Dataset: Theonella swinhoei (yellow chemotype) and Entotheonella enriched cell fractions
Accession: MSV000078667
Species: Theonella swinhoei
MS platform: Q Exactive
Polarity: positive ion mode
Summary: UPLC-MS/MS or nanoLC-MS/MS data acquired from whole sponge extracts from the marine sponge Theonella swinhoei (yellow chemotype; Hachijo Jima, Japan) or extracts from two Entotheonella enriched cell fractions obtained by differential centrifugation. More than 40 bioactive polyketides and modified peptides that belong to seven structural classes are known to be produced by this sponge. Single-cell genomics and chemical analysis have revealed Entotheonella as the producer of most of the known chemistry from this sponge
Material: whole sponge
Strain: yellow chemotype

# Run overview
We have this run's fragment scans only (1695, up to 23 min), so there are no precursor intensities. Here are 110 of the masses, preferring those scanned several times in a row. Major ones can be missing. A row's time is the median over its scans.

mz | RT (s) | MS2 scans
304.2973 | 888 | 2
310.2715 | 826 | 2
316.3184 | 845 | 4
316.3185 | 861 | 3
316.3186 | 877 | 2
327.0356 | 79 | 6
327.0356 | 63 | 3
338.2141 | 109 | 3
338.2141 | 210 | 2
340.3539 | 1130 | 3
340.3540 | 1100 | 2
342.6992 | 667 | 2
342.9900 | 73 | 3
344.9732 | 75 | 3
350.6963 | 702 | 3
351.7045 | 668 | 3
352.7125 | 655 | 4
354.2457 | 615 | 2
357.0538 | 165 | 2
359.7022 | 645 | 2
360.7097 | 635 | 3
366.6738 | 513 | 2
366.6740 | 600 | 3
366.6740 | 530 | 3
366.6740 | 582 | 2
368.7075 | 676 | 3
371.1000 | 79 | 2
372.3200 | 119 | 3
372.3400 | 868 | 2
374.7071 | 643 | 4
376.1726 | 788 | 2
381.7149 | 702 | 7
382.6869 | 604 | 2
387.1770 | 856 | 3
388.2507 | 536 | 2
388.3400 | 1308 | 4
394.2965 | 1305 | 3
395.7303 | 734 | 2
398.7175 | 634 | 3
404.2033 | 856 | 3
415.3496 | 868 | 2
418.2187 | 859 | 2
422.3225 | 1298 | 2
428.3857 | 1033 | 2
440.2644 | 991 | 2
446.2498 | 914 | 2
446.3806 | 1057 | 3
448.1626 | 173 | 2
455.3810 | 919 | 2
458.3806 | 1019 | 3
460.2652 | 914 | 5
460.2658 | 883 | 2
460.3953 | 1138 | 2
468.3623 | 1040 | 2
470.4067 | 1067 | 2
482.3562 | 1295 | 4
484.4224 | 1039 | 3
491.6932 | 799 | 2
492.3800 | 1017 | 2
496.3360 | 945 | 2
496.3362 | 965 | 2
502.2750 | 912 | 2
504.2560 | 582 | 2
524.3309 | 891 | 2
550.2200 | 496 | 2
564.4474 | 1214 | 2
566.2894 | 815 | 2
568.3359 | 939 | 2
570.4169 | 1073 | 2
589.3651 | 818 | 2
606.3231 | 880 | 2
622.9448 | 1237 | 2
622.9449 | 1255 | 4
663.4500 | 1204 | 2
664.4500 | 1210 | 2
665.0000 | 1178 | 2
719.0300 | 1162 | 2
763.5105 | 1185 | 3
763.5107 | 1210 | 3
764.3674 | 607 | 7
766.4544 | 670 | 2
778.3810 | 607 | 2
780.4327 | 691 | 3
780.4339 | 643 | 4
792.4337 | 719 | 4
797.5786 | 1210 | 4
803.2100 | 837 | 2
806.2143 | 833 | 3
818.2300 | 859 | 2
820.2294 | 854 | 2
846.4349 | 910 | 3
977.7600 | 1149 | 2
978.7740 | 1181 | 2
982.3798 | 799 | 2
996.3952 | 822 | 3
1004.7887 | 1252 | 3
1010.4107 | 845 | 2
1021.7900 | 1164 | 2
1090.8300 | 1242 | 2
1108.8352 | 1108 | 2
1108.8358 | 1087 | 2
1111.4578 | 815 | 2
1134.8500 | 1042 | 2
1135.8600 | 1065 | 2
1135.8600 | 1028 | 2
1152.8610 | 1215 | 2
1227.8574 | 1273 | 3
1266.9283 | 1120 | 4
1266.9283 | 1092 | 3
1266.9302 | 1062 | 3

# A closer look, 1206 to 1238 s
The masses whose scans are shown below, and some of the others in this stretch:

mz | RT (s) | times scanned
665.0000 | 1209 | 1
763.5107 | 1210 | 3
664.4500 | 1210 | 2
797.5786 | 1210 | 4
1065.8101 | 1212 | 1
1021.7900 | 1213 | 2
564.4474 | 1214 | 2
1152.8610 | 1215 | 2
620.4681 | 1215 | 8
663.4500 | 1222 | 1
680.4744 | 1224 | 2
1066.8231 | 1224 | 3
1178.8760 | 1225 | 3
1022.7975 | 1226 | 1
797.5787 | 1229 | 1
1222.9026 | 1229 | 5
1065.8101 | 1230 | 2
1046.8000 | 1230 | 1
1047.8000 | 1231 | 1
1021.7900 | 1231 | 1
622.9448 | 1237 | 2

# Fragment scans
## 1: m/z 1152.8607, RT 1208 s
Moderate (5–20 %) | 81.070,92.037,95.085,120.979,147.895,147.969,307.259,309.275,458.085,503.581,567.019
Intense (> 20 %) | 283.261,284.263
By mass alone: 95.085 C7H11+, 81.070 C6H9+. Formula: undetermined. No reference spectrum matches.

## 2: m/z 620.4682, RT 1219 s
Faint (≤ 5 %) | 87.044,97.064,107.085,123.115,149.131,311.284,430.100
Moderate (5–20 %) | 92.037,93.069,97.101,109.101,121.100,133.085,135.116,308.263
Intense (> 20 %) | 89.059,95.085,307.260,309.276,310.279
C33H66NO9+; most likely C33H62O9 as [M+NH4]+. No structure assigned.
Fragment ions: 93.069: C7H9+; 95.085: C7H11+; 97.101: C7H13+; 109.101: C8H13+; 121.100: C9H13+; 123.115: C9H15+; 135.116: C10H15+; 307.260: C20H35O2+; 309.276: C20H37O2+
Candidates for C33H62O9 [M+NH4]+, with the chance of each: 0.11 CCCCCCCCC=CCCCCCCCC(=O)OCCOCC(OCCO)C1CCC(OCCO)C1OCCO; 0.89 none of these

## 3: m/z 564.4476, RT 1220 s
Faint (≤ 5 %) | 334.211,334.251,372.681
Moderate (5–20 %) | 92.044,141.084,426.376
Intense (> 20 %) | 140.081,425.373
By mass alone: 140.081 C6H10N3O+. Candidate ion formulas, none certain: C36H58N3O2+ 0.38. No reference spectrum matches.

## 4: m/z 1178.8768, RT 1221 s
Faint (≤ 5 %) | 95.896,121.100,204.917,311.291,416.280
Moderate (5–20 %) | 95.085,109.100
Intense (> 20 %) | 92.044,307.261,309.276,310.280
By mass alone: 109.100 C8H13+, 95.085 C7H11+. Formula: undetermined. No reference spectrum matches.

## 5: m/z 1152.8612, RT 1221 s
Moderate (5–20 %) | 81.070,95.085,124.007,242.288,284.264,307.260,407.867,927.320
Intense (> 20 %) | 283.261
By mass alone: 95.085 C7H11+, 81.070 C6H9+. Formula: undetermined. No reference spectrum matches.

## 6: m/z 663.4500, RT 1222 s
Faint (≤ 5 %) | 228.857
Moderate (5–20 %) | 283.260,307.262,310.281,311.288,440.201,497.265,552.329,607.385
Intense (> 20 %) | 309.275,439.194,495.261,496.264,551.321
Tentatively Tris(2,4-di-tert-butylphenyl)phosphate, CC(C)(C)c1ccc(OP(=O)(Oc2ccc(C(C)(C)C)cc2C(C)(C)C)Oc2ccc(C(C)(C)C)cc2C(C)(C)C)c(C(C)(C)C)c1 (C42H63O4P, [M+H]+). Much of the strong signal is not assigned to this ion.

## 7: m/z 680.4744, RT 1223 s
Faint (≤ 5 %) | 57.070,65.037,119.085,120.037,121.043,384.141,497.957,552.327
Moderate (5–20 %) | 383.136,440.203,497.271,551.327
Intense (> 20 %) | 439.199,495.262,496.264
Tentative composition C42H67NO4P+. This ion alone may not settle the call.
Fragment ions: 439.199: C26H32O4P+; 495.262: C30H40O4P+; 551.327: C34H48O4P+

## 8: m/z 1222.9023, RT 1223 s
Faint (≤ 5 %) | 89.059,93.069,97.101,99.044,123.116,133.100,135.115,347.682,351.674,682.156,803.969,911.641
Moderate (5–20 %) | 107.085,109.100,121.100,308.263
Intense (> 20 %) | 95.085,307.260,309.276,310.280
C66H128NO18+; most likely C33H62O9 as [2M+NH4]+. No structure assigned. This ion alone may not settle the call.
Fragment ions: 95.085: C7H11+; 107.085: C8H11+; 109.100: C8H13+; 121.100: C9H13+; 307.260: C20H35O2+; 309.276: C20H37O2+

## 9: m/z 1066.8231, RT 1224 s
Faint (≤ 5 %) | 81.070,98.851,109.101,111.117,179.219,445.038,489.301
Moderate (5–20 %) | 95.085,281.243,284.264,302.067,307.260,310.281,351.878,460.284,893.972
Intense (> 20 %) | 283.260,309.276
C58H116NO15+; most likely C58H112O15 as [M+NH4]+. No structure assigned.
Fragment ions: 81.070: C6H9+; 95.085: C7H11+; 109.101: C8H13+; 111.117: C8H15+; 283.260: C18H35O2+; 307.260: C20H35O2+; 309.276: C20H37O2+; 460.284: C30H38NO3+; 489.301: C25H45O9+
Candidates for C58H112O15 [M+NH4]+, with the chance of each: 0.18 CCCCCCCCC=CCCCCCCCC(=O)OCCOCCOCCOCCOCCOCCOCCOCCOCCOCCOCCOCCOC(=O)CCCCCCCCCCCCCCC (in silico); 0.82 none of these

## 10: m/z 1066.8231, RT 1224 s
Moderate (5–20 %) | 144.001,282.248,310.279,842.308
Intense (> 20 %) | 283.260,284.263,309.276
C58H116NO15+; most likely C58H112O15 as [M+NH4]+. No structure assigned.
Fragment ions: 283.260: C18H35O2+; 309.276: C20H37O2+
Candidates for C58H112O15 [M+NH4]+, with the chance of each: 0.18 CCCCCCCCC=CCCCCCCCC(=O)OCCOCCOCCOCCOCCOCCOCCOCCOCCOCCOCCOCCOC(=O)CCCCCCCCCCCCCCC (in silico); 0.82 none of these

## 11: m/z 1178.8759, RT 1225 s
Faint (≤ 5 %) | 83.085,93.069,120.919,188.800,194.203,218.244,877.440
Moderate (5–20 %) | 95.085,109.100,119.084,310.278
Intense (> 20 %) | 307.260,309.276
By mass alone: 109.100 C8H13+, 95.085 C7H11+. Formula: undetermined. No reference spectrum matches.

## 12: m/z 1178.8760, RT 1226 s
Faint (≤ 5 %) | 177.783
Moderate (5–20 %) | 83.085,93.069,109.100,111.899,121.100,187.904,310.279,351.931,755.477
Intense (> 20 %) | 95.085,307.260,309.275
By mass alone: 121.100 C9H13+, 109.100 C8H13+, 95.085 C7H11+, 93.069 C7H9+, 83.085 C6H11+. Formula: undetermined. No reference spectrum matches.

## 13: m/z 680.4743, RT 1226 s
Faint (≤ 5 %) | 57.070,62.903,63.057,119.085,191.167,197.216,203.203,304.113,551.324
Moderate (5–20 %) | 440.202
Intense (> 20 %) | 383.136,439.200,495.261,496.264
Tentative composition C42H67NO4P+. This ion alone may not settle the call.
Fragment ions: 119.085: C9H11+; 439.200: C26H32O4P+; 495.261: C30H40O4P+; 551.324: C34H48O4P+

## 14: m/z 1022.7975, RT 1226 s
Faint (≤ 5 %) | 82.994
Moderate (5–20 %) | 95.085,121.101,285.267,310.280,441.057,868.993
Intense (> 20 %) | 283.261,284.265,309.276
By mass alone: 121.101 C9H13+, 95.085 C7H11+. Formula: undetermined. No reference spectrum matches.

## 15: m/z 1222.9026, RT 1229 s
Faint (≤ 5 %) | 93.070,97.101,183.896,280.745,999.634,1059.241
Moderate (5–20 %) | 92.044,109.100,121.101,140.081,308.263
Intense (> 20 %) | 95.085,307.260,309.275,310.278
C66H128NO18+; most likely C33H62O9 as [2M+NH4]+. No structure assigned. This ion alone may not settle the call.
Fragment ions: 93.070: C7H9+; 95.085: C7H11+; 97.101: C7H13+; 109.100: C8H13+; 121.101: C9H13+; 307.260: C20H35O2+; 309.275: C20H37O2+

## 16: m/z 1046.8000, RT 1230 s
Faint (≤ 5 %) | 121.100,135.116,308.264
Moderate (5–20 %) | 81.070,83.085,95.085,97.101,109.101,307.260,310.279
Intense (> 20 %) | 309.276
By mass alone: 109.101 C8H13+, 97.101 C7H13+, 95.085 C7H11+, 83.085 C6H11+, 81.070 C6H9+. Formula: undetermined. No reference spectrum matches.

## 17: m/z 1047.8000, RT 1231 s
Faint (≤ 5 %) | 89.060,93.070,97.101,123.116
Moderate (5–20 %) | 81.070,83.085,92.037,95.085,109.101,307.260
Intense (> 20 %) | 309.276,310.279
By mass alone: 109.101 C8H13+, 95.085 C7H11+, 83.085 C6H11+, 81.070 C6H9+. Formula: undetermined. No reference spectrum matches.

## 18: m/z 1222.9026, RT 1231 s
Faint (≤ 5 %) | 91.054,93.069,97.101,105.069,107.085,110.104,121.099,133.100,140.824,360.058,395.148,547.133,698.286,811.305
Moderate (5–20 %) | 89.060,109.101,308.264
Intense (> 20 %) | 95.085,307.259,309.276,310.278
C66H128NO18+; most likely C33H62O9 as [2M+NH4]+. No structure assigned. This ion alone may not settle the call.
Fragment ions: 95.085: C7H11+; 109.101: C8H13+; 309.276: C20H37O2+

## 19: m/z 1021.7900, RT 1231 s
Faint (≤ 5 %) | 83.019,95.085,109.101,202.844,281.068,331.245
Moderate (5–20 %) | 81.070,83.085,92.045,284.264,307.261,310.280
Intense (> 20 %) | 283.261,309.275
By mass alone: 83.085 C6H11+, 81.070 C6H9+. Formula: undetermined. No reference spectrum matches.

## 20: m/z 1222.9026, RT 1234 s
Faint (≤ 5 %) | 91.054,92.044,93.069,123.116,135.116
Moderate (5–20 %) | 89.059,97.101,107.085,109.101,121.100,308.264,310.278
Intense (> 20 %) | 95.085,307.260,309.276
C66H128NO18+; most likely C33H62O9 as [2M+NH4]+. No structure assigned. This ion alone may not settle the call.
Fragment ions: 95.085: C7H11+; 97.101: C7H13+; 107.085: C8H11+; 109.101: C8H13+; 121.100: C9H13+; 307.260: C20H35O2+; 309.276: C20H37O2+

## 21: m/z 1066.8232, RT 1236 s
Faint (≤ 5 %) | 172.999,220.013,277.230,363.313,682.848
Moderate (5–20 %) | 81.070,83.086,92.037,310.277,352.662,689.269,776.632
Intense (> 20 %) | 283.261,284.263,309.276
C58H116NO15+; most likely C58H112O15 as [M+NH4]+. No structure assigned.
Fragment ions: 81.070: C6H9+; 83.086: C6H11+; 283.261: C18H35O2+; 309.276: C20H37O2+
Candidates for C58H112O15 [M+NH4]+, with the chance of each: 0.18 CCCCCCCCC=CCCCCCCCC(=O)OCCOCCOCCOCCOCCOCCOCCOCCOCCOCCOCCOCCOC(=O)CCCCCCCCCCCCCCC (in silico); 0.82 none of these

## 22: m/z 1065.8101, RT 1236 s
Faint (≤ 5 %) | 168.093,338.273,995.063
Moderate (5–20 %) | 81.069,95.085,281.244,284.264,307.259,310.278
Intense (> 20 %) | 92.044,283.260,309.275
By mass alone: 95.085 C7H11+, 81.069 C6H9+. Formula: undetermined. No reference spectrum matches.

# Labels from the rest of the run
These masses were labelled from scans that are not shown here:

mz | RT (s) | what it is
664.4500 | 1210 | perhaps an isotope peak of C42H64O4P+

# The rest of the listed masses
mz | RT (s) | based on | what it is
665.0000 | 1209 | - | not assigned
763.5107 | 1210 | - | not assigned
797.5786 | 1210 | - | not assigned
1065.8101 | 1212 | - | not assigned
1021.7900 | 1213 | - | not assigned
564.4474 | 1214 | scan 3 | not assigned
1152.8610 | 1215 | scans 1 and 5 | not assigned
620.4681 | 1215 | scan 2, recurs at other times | probably C33H62O9 [M+NH4]+ (perhaps background, or a peak's tail)
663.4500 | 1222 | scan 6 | tentatively Tris(2,4-di-tert-butylphenyl)phosphate, C42H63O4P [M+H]+ (the spectrum may be mixed), usually a lab contaminant
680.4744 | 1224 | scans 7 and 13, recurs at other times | tentatively C42H67NO4P+ (perhaps background, or a peak's tail)
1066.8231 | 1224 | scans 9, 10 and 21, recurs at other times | probably C58H112O15 [M+NH4]+ (perhaps background, or a peak's tail)
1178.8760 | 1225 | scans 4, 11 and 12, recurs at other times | not assigned (perhaps background, or a peak's tail)
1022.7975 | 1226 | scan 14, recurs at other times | not assigned (perhaps background, or a peak's tail)
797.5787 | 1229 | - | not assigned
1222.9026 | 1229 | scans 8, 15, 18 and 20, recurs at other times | probably C33H62O9 [2M+NH4]+ (perhaps background, or a peak's tail)
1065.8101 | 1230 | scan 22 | not assigned
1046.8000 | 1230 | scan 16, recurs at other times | not assigned (perhaps background, or a peak's tail)
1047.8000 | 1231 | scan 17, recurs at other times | not assigned (perhaps background, or a peak's tail)
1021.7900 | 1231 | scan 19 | not assigned
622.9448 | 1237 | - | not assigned